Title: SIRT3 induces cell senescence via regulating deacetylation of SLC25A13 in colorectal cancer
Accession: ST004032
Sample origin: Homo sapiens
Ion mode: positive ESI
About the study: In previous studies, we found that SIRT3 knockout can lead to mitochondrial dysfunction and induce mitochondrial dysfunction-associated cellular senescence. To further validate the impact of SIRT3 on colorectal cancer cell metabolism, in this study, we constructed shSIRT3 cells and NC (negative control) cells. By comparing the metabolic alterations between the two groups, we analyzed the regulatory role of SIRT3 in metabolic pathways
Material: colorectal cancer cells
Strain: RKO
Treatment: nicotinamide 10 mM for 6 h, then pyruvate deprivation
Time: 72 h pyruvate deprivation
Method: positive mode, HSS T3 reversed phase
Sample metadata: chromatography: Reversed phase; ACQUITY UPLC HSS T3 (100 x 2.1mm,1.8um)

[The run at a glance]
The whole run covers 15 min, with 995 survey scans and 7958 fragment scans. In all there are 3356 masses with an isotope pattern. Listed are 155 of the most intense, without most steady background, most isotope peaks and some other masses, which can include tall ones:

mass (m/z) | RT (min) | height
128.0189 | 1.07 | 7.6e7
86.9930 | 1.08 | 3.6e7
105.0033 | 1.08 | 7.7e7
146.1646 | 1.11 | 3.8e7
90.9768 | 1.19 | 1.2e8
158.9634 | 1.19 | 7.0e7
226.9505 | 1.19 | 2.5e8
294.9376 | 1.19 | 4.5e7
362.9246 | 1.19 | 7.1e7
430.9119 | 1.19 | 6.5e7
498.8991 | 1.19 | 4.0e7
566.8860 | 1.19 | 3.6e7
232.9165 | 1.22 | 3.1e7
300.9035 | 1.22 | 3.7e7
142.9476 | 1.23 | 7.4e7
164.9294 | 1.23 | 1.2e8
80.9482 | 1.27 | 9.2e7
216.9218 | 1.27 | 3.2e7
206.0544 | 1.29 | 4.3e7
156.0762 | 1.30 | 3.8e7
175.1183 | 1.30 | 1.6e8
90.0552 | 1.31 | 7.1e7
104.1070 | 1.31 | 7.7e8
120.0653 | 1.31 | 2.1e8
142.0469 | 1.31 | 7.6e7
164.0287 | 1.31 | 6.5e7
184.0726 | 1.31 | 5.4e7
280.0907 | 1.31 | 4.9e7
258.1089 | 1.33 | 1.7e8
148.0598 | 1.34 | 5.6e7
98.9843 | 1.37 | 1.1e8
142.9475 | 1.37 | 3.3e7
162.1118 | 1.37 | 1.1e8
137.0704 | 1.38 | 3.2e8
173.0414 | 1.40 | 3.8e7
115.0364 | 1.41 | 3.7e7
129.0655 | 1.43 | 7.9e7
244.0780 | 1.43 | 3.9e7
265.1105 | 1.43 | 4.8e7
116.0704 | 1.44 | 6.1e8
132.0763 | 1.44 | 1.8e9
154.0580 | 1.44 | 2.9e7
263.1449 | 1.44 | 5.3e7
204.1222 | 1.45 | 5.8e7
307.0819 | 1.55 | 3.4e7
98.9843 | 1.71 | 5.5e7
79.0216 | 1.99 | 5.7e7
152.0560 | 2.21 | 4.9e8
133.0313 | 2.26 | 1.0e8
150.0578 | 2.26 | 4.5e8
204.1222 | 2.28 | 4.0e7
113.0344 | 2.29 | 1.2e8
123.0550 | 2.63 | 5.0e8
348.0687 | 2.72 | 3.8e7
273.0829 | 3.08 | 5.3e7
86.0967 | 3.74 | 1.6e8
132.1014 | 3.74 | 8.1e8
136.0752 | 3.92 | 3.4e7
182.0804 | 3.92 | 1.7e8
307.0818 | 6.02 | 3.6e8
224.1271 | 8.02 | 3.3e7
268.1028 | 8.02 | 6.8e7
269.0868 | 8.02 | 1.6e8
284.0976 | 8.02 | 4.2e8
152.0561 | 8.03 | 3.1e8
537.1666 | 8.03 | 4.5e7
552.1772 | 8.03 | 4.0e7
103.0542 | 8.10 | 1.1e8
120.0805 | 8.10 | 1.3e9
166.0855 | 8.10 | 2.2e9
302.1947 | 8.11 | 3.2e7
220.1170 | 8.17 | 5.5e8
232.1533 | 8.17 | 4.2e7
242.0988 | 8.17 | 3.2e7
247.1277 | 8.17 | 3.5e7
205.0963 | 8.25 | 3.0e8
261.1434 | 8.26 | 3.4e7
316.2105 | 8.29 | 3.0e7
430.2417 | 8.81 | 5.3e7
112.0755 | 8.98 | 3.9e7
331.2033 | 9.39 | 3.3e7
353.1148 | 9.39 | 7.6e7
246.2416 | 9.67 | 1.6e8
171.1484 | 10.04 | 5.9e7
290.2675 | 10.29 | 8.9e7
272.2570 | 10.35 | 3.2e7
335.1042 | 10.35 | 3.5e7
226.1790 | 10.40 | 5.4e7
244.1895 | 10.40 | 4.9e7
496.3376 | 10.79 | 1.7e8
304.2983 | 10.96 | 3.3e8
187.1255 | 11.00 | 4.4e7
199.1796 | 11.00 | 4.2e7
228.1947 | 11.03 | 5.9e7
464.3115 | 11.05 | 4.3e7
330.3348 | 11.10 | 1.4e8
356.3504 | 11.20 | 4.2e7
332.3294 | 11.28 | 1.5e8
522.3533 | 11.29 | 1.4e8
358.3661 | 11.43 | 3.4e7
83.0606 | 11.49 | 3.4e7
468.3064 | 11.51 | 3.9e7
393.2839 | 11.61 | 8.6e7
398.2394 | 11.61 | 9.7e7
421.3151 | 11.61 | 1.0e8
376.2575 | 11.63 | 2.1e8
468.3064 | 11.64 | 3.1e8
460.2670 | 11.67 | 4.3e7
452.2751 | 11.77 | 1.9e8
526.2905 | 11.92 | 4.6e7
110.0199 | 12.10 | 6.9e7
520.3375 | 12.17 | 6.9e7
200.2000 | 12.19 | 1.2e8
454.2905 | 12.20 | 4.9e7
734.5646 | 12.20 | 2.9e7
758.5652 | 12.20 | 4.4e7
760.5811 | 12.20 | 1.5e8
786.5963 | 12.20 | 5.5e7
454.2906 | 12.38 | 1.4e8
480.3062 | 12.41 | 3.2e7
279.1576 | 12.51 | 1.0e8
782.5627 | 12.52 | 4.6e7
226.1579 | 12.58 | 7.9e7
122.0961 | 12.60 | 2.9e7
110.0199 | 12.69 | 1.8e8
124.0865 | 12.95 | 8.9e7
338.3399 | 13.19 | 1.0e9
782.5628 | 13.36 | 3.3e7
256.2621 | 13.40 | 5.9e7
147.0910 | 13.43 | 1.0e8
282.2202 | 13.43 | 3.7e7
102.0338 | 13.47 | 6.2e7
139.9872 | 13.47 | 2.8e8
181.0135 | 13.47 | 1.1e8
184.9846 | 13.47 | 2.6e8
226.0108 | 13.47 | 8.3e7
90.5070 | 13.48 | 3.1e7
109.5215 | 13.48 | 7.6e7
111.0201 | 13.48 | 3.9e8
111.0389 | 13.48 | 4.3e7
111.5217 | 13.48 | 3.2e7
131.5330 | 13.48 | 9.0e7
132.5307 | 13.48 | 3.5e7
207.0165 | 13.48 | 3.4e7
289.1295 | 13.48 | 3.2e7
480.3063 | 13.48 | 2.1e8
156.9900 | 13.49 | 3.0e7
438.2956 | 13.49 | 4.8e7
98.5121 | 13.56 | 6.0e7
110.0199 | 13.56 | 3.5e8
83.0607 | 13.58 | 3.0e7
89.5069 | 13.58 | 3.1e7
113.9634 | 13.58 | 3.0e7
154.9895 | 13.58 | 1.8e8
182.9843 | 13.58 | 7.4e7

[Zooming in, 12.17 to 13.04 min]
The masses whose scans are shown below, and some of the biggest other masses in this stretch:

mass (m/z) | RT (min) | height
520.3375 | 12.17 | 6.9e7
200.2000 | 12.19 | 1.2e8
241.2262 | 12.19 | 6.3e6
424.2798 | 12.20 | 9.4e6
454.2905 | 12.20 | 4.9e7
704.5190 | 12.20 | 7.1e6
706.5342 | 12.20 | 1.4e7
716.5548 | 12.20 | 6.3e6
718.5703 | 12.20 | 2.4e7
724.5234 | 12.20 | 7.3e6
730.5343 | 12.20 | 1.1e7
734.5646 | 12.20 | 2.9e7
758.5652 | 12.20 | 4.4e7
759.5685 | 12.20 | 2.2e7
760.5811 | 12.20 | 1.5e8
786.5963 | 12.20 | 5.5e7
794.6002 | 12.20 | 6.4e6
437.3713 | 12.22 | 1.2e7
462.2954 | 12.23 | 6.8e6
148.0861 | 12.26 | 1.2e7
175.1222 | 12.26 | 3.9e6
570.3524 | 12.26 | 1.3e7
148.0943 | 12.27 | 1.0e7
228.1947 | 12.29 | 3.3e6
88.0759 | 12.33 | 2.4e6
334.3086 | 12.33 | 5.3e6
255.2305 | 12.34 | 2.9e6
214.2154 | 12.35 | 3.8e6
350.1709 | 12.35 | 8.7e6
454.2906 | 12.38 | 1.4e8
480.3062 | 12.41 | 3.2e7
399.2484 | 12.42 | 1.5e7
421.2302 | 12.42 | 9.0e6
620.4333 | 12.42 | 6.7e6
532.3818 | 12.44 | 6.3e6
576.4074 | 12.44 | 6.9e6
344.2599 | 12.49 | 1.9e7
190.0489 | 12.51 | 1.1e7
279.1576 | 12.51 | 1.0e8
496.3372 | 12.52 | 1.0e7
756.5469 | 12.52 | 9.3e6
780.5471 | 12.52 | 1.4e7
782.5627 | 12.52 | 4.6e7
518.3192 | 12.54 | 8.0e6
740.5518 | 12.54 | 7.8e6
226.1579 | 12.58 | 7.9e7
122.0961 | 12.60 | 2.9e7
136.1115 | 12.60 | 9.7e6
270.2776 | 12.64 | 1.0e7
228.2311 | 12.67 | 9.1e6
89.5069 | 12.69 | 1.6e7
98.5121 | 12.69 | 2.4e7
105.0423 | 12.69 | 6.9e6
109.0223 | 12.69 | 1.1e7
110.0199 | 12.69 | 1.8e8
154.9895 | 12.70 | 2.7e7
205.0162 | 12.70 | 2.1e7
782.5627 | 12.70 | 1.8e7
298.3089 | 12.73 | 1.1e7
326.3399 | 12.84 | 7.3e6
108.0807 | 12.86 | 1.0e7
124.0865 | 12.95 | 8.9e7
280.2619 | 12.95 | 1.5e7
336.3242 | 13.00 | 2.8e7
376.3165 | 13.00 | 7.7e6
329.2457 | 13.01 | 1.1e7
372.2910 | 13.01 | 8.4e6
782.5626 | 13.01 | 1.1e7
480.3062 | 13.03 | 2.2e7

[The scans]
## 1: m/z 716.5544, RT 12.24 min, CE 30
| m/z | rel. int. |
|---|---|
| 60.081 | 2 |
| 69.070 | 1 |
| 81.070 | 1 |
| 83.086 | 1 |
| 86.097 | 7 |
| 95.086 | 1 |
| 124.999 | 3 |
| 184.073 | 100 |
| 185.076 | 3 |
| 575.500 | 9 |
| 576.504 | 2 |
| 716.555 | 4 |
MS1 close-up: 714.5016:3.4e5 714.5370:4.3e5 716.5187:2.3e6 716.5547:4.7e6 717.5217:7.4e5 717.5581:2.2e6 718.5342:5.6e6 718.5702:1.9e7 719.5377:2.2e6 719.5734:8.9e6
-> Lipid: PC O-32:2 (C40H78NO7P, [M+H]+). Only the total of carbons and double bonds is known.
Annotated peaks: 86.097: C5H12N+; 184.073: C5H15NO4P+; 716.555: C40H79NO7P+ (precursor)

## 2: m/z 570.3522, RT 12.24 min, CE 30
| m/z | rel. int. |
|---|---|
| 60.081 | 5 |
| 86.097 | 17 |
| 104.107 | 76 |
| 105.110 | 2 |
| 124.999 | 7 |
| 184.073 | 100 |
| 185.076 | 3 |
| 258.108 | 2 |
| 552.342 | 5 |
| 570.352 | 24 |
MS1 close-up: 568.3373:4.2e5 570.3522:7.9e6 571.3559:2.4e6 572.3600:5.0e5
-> LPC 22:5, C30H52NO7P, [M+H]+; lysophosphatidylcholine by its class-specific fragments.
Annotated peaks: 60.081: C3H10N+; 86.097: C5H12N+; 104.107: C5H14NO+; 124.999: C2H6O4P+; 184.073: C5H15NO4P+; 570.352: C30H53NO7P+ (precursor)

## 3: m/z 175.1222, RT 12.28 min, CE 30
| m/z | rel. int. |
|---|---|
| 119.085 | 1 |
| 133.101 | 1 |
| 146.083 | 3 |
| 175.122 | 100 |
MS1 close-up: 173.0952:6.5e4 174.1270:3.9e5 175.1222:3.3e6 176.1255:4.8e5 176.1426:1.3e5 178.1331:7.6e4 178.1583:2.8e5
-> Composition C11H15N2+; not identified further. Confidence 0.97.
Annotated peaks: 119.085: C9H11+ loss of C2H4N2; 133.101: C10H13+ loss of CH2N2; 146.083: C9H10N2+•; 175.122: C11H15N2+ (precursor)

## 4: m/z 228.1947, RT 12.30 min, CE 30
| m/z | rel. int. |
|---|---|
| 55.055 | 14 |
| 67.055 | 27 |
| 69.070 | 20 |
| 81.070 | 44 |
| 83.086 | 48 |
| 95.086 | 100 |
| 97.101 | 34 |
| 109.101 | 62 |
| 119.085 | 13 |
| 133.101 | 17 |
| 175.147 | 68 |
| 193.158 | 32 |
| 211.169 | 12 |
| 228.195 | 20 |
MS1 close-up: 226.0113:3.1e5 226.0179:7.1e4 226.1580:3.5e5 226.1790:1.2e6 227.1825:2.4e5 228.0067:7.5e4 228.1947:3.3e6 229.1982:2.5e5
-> Composition C13H26NO2+; not identified further. Confidence 1.00. Class: Fatty Acyls.
Annotated peaks: 55.055: C4H7+; 67.055: C5H7+; 69.070: C5H9+; 81.070: C6H9+; 83.086: C6H11+; 95.086: C7H11+; 97.101: C7H13+; 109.101: C8H13+; 119.085: C9H11+; 133.101: C10H13+; 175.147: C13H19+ loss of 2 H2O + NH3; 193.158: C13H21O+ loss of H2O + NH3; 211.169: C13H23O2+ loss of NH3; 228.195: C13H26NO2+ (precursor)

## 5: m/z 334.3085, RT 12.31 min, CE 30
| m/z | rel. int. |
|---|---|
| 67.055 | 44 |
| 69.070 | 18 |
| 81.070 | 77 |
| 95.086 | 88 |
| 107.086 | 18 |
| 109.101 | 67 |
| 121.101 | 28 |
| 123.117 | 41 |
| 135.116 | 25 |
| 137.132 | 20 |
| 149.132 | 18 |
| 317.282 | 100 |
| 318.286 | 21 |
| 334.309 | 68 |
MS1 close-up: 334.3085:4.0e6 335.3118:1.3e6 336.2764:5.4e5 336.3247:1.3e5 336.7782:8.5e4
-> Composition C22H40NO+; not identified further. Confidence 1.00. Class: Fatty Acyls.
Annotated peaks: 67.055: C5H7+; 69.070: C5H9+; 81.070: C6H9+; 95.086: C7H11+; 107.086: C8H11+; 109.101: C8H13+; 121.101: C9H13+; 123.117: C9H15+; 135.116: C10H15+; 137.132: C10H17+; 149.132: C11H17+; 334.309: C22H40NO+ (precursor)

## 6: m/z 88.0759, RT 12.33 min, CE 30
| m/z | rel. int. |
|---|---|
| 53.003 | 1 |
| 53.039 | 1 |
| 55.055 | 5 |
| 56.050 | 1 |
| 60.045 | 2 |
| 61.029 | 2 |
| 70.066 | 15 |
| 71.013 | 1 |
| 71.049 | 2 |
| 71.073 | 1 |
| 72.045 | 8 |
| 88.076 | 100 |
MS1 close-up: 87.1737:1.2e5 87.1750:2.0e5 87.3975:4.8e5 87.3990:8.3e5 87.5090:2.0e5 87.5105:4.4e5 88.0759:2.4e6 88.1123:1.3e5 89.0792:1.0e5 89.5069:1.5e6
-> Composition C4H10NO+; not identified further. Confidence 0.92.
Annotated peaks: 53.039: C4H5+ loss of H2O + NH3; 56.050: C3H6N+ loss of CH4O; 60.045: C2H6NO+ loss of C2H4; 70.066: C4H8N+ loss of H2O; 71.049: C4H7O+ loss of NH3; 72.045: C3H6NO+ loss of CH4; 88.076: C4H10NO+ (precursor)
Structure candidates for C4H9NO [M+H]+, most likely first: 17% Isobutyramide, CC(C)C(N)=O; 17% Dimethylacetamide, CC(=O)N(C)C; 13% Butyramide, CCCC(N)=O; 4% 2-amino-2-methylcyclopropan-1-ol, CC1(N)CC1O; 4% butanal oxime, CCCC=NO; 45% not listed

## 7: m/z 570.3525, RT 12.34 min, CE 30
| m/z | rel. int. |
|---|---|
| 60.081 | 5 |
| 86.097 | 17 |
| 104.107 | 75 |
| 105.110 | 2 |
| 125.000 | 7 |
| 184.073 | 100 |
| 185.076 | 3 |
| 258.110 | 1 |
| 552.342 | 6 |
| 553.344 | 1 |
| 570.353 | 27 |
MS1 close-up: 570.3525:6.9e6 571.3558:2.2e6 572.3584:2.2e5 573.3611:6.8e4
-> lysophosphatidylcholine; LPC 22:5; C30H52NO7P; [M+H]+. The chain is known only by its carbons and double bonds.
Annotated peaks: 60.081: C3H10N+; 86.097: C5H12N+; 104.107: C5H14NO+; 125.000: C2H6O4P+; 184.073: C5H15NO4P+; 570.353: C30H53NO7P+ (precursor)

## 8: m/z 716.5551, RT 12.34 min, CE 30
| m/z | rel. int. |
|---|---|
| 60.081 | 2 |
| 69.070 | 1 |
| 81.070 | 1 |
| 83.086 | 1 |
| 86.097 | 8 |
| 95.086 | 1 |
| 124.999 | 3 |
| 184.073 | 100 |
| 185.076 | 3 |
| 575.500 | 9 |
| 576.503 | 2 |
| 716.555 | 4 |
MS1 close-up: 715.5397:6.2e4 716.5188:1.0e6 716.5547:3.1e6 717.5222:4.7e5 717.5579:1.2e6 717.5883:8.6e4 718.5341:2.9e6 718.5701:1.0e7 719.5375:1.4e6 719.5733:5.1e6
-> Lipid: PC O-32:2 (C40H78NO7P, [M+H]+). Sum composition; the individual chains are not resolved.
Annotated peaks: 86.097: C5H12N+; 184.073: C5H15NO4P+; 716.555: C40H79NO7P+ (precursor)

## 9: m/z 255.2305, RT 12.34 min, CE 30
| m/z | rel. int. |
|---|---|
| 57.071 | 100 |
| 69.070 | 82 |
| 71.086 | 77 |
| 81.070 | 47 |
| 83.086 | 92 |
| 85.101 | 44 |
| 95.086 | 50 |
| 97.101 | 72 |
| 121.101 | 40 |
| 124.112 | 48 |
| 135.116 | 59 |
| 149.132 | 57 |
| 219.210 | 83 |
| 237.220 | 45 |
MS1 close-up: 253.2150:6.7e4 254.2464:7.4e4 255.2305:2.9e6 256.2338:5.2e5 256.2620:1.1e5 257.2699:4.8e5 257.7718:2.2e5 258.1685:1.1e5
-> Composition C16H31O2+; not identified further. Confidence 1.00. Class: Fatty Acyls.
Annotated peaks: 57.071: C4H9+; 69.070: C5H9+; 71.086: C5H11+; 81.070: C6H9+; 83.086: C6H11+; 85.101: C6H13+; 95.086: C7H11+; 97.101: C7H13+; 121.101: C9H13+; 135.116: C10H15+; 219.210: C16H27+ loss of 2 H2O; 237.220: C16H29O+ loss of H2O

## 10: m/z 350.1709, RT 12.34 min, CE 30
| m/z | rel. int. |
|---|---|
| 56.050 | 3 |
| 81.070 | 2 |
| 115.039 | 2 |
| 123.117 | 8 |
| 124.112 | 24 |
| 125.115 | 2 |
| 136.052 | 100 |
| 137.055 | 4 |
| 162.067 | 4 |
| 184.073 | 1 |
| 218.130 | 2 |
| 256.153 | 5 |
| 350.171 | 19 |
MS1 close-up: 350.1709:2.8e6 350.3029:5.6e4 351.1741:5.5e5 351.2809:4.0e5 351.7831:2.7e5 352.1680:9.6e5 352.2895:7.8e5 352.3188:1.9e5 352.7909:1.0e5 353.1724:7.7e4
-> Fragments with one fitting formula: 124.112 C8H14N+, 123.117 C9H15+. Formula: undetermined. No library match.

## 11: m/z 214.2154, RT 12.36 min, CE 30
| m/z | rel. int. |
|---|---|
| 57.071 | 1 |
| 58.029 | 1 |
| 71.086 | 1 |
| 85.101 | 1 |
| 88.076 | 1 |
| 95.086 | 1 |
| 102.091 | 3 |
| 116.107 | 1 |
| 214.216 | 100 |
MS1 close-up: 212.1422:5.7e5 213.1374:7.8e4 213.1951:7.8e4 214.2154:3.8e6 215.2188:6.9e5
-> Composition C13H28NO+; not identified further. Confidence 1.00. Class: Fatty Acyls.
Annotated peaks: 57.071: C4H9+; 58.029: C2H4NO+; 71.086: C5H11+; 85.101: C6H13+; 88.076: C4H10NO+; 95.086: C7H11+; 102.091: C5H12NO+; 116.107: C6H14NO+ loss of C7H14; 214.216: C13H28NO+ (precursor)

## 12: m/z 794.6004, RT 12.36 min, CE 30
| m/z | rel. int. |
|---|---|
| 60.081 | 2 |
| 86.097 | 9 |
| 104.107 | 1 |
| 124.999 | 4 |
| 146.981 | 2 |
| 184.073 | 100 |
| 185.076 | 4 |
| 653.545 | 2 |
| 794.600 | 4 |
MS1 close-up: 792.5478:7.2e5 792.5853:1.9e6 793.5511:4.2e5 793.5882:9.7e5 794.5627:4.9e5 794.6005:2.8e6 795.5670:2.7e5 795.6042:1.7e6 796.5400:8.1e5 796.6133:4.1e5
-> Level 3: PC O-38:5 | C46H84NO7P | [M+H]+. Sum composition; the individual chains are not resolved.
Annotated peaks: 86.097: C5H12N+; 184.073: C5H15NO4P+; 794.600: C46H85NO7P+ (precursor)

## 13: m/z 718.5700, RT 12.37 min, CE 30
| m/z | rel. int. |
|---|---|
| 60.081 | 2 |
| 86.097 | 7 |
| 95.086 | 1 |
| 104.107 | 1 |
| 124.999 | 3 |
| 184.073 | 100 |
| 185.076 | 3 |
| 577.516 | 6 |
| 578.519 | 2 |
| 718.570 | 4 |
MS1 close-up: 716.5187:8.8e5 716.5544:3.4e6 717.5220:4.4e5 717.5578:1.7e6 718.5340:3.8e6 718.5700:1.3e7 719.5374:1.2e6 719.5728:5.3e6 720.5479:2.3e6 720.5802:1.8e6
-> Level 3: PC O-32:1 | C40H80NO7P | [M+H]+. Sum composition; the individual chains are not resolved.
Annotated peaks: 86.097: C5H12N+; 184.073: C5H15NO4P+; 718.570: C40H81NO7P+ (precursor)

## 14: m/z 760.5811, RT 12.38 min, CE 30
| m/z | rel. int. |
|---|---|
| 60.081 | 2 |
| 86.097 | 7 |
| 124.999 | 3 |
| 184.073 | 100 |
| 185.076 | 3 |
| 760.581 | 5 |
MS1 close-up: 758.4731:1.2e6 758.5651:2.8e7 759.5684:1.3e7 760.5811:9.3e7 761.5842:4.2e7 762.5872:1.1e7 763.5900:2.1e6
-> Lipid: PC 34:1 (C42H82NO8P, [M+H]+). Sum composition; the individual chains are not resolved.
Annotated peaks: 86.097: C5H12N+; 184.073: C5H15NO4P+; 760.581: C42H83NO8P+ (precursor)

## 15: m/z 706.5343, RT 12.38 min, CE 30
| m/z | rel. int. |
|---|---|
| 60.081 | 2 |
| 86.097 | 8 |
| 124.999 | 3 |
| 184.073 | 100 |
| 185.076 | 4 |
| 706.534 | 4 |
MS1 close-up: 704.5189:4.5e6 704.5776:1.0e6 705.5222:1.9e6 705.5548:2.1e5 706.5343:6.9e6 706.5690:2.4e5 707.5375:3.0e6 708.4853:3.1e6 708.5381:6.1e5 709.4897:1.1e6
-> PC 30:0, C38H76NO8P, [M+H]+; phosphatidylcholine by its class-specific fragments. Sum composition; the individual chains are not resolved.
Annotated peaks: 86.097: C5H12N+; 184.073: C5H15NO4P+; 706.534: C38H77NO8P+ (precursor)

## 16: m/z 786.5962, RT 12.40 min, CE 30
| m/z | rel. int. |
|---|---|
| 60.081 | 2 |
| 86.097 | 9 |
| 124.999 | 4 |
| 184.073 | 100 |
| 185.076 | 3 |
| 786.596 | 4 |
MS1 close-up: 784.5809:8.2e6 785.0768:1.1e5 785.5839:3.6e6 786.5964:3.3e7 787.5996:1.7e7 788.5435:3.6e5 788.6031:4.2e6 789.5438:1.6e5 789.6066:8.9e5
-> Level 3: PC 36:2 | C44H84NO8P | [M+H]+. Sum composition; the individual chains are not resolved.
Annotated peaks: 86.097: C5H12N+; 124.999: C2H6O4P+; 184.073: C5H15NO4P+; 786.596: C44H85NO8P+ (precursor)

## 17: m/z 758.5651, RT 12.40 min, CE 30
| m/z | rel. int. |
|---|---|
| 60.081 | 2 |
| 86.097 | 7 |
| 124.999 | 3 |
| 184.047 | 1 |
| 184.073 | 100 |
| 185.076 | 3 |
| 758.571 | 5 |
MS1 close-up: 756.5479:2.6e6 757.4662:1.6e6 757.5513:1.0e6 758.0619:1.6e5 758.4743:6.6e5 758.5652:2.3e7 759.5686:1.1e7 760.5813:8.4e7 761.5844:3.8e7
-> Fragments are those of a phosphatidylcholine. Mass fits PC 34:2, C42H80NO8P, as [M+H]+.
Annotated peaks: 86.097: C5H12N+; 184.073: C5H15NO4P+; 758.571: C42H81NO8P+ (precursor)

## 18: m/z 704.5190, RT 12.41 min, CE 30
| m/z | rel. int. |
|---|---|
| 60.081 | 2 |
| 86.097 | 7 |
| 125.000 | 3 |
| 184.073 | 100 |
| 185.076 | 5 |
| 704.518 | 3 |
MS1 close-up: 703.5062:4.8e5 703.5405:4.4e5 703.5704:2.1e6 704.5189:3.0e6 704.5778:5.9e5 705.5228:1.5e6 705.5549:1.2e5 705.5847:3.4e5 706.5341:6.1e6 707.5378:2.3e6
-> Level 3: PC 30:1 | C38H74NO8P | [M+H]+. Only the total of carbons and double bonds is known.
Annotated peaks: 86.097: C5H12N+; 184.073: C5H15NO4P+; 704.518: C38H75NO8P+ (precursor)

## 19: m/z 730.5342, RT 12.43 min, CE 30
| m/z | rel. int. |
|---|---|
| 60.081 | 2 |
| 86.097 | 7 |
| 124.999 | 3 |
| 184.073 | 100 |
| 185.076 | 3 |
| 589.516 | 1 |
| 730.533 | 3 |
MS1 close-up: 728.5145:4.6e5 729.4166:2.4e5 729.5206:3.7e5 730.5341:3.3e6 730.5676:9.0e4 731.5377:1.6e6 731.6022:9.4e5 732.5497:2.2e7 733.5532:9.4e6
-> Fragments are those of a phosphatidylcholine. Mass fits PC 32:2, C40H76NO8P, as [M+H]+.
Annotated peaks: 86.097: C5H12N+; 184.073: C5H15NO4P+; 730.533: C40H77NO8P+ (precursor)

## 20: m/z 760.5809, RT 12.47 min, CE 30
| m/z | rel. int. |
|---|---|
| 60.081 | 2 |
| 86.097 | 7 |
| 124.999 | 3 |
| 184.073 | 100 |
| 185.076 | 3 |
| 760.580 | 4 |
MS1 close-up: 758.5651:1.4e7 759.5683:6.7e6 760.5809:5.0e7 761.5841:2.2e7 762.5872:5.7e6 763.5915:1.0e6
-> Fragments are those of a phosphatidylcholine. Mass fits PC 34:1, C42H82NO8P, as [M+H]+.
Annotated peaks: 86.097: C5H12N+; 184.073: C5H15NO4P+; 760.580: C42H83NO8P+ (precursor)

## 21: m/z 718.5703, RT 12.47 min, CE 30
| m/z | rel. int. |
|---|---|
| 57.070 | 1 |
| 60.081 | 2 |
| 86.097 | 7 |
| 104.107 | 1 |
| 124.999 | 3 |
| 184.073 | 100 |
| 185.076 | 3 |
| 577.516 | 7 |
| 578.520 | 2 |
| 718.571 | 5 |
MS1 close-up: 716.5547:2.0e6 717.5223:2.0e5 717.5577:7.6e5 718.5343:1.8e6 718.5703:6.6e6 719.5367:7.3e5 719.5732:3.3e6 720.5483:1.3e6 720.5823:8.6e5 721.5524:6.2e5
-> Lipid: PC O-32:1 (C40H80NO7P, [M+H]+). Sum composition; the individual chains are not resolved.
Annotated peaks: 86.097: C5H12N+; 184.073: C5H15NO4P+; 718.571: C40H81NO7P+ (precursor)

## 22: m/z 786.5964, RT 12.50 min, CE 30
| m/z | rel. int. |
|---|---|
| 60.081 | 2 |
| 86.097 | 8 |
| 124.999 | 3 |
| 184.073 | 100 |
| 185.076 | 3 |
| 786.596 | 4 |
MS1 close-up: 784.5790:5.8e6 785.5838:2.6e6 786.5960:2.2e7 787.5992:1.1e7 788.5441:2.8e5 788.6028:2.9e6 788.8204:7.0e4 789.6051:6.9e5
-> PC 36:2, C44H84NO8P, [M+H]+; phosphatidylcholine by its class-specific fragments.
Annotated peaks: 86.097: C5H12N+; 184.073: C5H15NO4P+; 786.596: C44H85NO8P+ (precursor)

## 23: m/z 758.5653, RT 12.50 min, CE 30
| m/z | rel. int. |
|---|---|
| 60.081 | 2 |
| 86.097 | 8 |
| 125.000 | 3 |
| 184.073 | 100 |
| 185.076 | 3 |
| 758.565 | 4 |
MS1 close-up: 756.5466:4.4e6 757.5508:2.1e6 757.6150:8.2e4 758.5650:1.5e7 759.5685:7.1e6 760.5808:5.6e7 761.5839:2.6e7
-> Lipid: PC 34:2 (C42H80NO8P, [M+H]+).
Annotated peaks: 86.097: C5H12N+; 184.073: C5H15NO4P+; 758.565: C42H81NO8P+ (precursor)

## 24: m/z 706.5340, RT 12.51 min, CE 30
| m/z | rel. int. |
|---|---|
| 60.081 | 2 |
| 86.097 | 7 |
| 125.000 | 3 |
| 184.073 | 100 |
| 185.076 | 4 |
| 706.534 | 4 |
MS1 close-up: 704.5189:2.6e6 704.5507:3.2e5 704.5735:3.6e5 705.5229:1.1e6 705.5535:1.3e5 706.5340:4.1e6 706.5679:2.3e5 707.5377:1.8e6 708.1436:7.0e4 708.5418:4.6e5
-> phosphatidylcholine; PC 30:0; C38H76NO8P; [M+H]+. Sum composition; the individual chains are not resolved.
Annotated peaks: 86.097: C5H12N+; 184.073: C5H15NO4P+; 706.534: C38H77NO8P+ (precursor)

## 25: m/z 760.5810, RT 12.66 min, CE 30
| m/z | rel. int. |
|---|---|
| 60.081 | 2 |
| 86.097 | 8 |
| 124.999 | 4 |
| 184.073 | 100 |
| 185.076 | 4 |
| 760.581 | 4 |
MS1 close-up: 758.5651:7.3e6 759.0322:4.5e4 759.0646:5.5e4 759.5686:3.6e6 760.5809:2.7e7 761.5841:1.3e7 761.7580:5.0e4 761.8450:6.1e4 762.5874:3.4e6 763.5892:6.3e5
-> phosphatidylcholine; PC 34:1; C42H82NO8P; [M+H]+. Sum composition; the individual chains are not resolved.
Annotated peaks: 86.097: C5H12N+; 184.073: C5H15NO4P+; 760.581: C42H83NO8P+ (precursor)

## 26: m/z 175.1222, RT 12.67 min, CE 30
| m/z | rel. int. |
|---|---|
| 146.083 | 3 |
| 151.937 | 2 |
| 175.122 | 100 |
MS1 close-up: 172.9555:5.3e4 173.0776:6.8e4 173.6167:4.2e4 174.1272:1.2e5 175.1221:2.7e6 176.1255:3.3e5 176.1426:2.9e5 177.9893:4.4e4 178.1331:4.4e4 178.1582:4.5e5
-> Composition C11H15N2+; not identified further. Confidence 0.92.
Annotated peaks: 146.083: C9H10N2+•; 175.122: C11H15N2+ (precursor)

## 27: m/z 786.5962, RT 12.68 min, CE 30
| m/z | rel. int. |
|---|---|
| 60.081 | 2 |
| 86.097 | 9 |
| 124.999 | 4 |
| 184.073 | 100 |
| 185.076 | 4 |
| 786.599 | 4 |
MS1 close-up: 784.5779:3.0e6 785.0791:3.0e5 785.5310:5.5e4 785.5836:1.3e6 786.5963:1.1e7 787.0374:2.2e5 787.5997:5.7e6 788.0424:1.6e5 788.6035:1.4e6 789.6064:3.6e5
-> [M+H]+ of PC 36:2, C44H84NO8P (rule-based lipid annotation).
Annotated peaks: 86.097: C5H12N+; 184.073: C5H15NO4P+; 786.599: C44H85NO8P+ (precursor)

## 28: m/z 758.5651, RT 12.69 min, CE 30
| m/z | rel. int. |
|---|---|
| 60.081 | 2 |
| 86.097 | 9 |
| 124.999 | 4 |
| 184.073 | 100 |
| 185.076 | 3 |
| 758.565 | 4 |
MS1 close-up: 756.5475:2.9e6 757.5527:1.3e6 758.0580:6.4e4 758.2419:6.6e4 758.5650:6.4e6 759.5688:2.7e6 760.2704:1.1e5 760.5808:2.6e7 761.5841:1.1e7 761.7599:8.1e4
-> Lipid: PC 34:2 (C42H80NO8P, [M+H]+).
Annotated peaks: 86.097: C5H12N+; 184.073: C5H15NO4P+; 758.565: C42H81NO8P+ (precursor)

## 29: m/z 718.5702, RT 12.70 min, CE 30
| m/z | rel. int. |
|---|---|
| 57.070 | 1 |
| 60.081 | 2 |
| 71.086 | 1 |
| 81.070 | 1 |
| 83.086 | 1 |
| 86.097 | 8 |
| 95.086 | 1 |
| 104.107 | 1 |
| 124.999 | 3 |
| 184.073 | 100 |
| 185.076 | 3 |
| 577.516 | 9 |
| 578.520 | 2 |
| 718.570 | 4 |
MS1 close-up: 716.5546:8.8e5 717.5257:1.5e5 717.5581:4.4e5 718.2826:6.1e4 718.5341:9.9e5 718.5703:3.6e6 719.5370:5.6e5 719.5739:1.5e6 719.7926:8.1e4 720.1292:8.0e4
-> ether phosphatidylcholine; PC O-32:1; C40H80NO7P; [M+H]+.
Annotated peaks: 86.097: C5H12N+; 184.073: C5H15NO4P+; 718.570: C40H81NO7P+ (precursor)

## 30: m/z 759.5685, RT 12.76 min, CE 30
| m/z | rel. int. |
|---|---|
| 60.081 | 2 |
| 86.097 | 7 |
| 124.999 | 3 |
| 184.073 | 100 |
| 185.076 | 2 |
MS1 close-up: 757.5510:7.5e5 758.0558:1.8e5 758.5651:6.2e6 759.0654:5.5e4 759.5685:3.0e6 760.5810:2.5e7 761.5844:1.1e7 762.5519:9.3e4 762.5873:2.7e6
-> Tentatively the lipid PC 34:2 (C42H80NO8P, [M+H]+). The selected precursor is its M+1 isotope peak. Confidence 0.50.

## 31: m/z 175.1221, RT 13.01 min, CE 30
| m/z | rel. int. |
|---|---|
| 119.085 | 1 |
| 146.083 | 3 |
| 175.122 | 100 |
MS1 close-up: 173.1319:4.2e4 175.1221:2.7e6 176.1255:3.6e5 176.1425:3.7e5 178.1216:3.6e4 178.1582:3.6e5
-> C11H15N2+; most likely C11H14N2 as [M+H]+. No structure assigned. Confidence 0.83.
Annotated peaks: 119.085: C9H11+ loss of C2H4N2; 146.083: C9H10N2+•; 175.122: C11H15N2+ (precursor)

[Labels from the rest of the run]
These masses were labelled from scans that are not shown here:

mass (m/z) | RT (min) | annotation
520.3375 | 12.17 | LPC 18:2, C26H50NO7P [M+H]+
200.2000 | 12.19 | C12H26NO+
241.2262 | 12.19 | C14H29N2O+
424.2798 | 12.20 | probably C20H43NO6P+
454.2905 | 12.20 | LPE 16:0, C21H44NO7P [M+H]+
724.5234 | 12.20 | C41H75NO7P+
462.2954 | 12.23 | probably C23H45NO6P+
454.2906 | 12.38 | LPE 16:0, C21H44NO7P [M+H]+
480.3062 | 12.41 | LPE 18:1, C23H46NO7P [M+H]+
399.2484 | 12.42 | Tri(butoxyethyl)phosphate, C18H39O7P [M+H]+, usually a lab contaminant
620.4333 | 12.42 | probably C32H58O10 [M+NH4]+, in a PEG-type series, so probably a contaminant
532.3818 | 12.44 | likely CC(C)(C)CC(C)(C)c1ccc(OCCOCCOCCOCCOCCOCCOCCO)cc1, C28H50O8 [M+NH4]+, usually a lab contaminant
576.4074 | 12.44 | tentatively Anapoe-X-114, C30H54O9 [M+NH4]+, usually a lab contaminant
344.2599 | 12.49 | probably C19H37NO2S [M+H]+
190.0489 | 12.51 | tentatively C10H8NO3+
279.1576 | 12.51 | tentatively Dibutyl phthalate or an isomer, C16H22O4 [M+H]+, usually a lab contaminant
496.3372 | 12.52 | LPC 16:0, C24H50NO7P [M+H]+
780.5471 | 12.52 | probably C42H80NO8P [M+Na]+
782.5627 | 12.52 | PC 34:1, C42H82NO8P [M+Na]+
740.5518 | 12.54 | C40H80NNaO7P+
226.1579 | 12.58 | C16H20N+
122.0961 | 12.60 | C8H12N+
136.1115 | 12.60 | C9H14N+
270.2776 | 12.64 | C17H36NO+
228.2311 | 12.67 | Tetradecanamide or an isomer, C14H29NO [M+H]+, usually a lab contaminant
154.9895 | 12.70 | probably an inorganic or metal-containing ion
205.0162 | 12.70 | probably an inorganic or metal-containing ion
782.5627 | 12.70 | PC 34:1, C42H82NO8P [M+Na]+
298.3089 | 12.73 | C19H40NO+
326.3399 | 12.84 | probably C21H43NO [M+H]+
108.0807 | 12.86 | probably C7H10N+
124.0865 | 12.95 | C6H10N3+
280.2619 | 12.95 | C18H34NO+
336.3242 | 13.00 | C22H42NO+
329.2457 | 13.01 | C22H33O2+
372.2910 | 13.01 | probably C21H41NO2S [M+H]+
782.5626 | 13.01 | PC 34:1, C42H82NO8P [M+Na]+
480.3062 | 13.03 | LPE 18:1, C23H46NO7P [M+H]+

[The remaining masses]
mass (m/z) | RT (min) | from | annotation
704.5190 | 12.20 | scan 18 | PC 30:1, C38H74NO8P [M+H]+
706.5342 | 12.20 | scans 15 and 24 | PC 30:0, C38H76NO8P [M+H]+
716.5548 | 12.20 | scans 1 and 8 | PC O-32:2, C40H78NO7P [M+H]+
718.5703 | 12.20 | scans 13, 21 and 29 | PC O-32:1, C40H80NO7P [M+H]+
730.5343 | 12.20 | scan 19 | PC 32:2, C40H76NO8P [M+H]+
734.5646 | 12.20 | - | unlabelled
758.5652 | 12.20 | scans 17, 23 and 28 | PC 34:2, C42H80NO8P [M+H]+
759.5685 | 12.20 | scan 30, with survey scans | probably an isotope peak of 758.5652
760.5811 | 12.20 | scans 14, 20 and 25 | PC 34:1, C42H82NO8P [M+H]+
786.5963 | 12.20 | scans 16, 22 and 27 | PC 36:2, C44H84NO8P [M+H]+
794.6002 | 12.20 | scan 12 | PC O-38:5, C46H84NO7P [M+H]+
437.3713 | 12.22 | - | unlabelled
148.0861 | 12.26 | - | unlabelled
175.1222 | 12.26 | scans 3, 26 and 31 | probably C11H14N2 [M+H]+
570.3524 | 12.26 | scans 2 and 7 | LPC 22:5, C30H52NO7P [M+H]+
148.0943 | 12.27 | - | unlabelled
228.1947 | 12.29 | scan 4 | C13H26NO2+
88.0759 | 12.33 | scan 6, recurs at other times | C4H10NO+ (perhaps background, or a peak's tail)
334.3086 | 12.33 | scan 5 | C22H40NO+
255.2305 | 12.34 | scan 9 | C16H31O2+
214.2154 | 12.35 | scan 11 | C13H28NO+
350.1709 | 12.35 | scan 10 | unlabelled
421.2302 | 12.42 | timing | probably [M+Na]+ of the molecule that gives 399.2484 (Tri(butoxyethyl)phosphate), usually a lab contaminant
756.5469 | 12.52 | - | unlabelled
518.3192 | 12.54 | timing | probably [M+Na]+ of the molecule that gives 496.3372 (LPC 16:0)
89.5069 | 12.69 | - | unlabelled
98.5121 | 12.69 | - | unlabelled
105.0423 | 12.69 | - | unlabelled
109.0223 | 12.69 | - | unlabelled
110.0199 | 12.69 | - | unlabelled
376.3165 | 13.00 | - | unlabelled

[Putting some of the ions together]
- At 12.42 min, 2 masses probably come from one molecule, Tri(butoxyethyl)phosphate (C18H39O7P), usually a lab contaminant: 399.2484 [M+H]+ and 421.2302 [M+Na]+.
- At 12.52 min, 2 masses probably come from one molecule, LPC 16:0 (C24H50NO7P): 496.3372 [M+H]+ and 518.3192 [M+Na]+.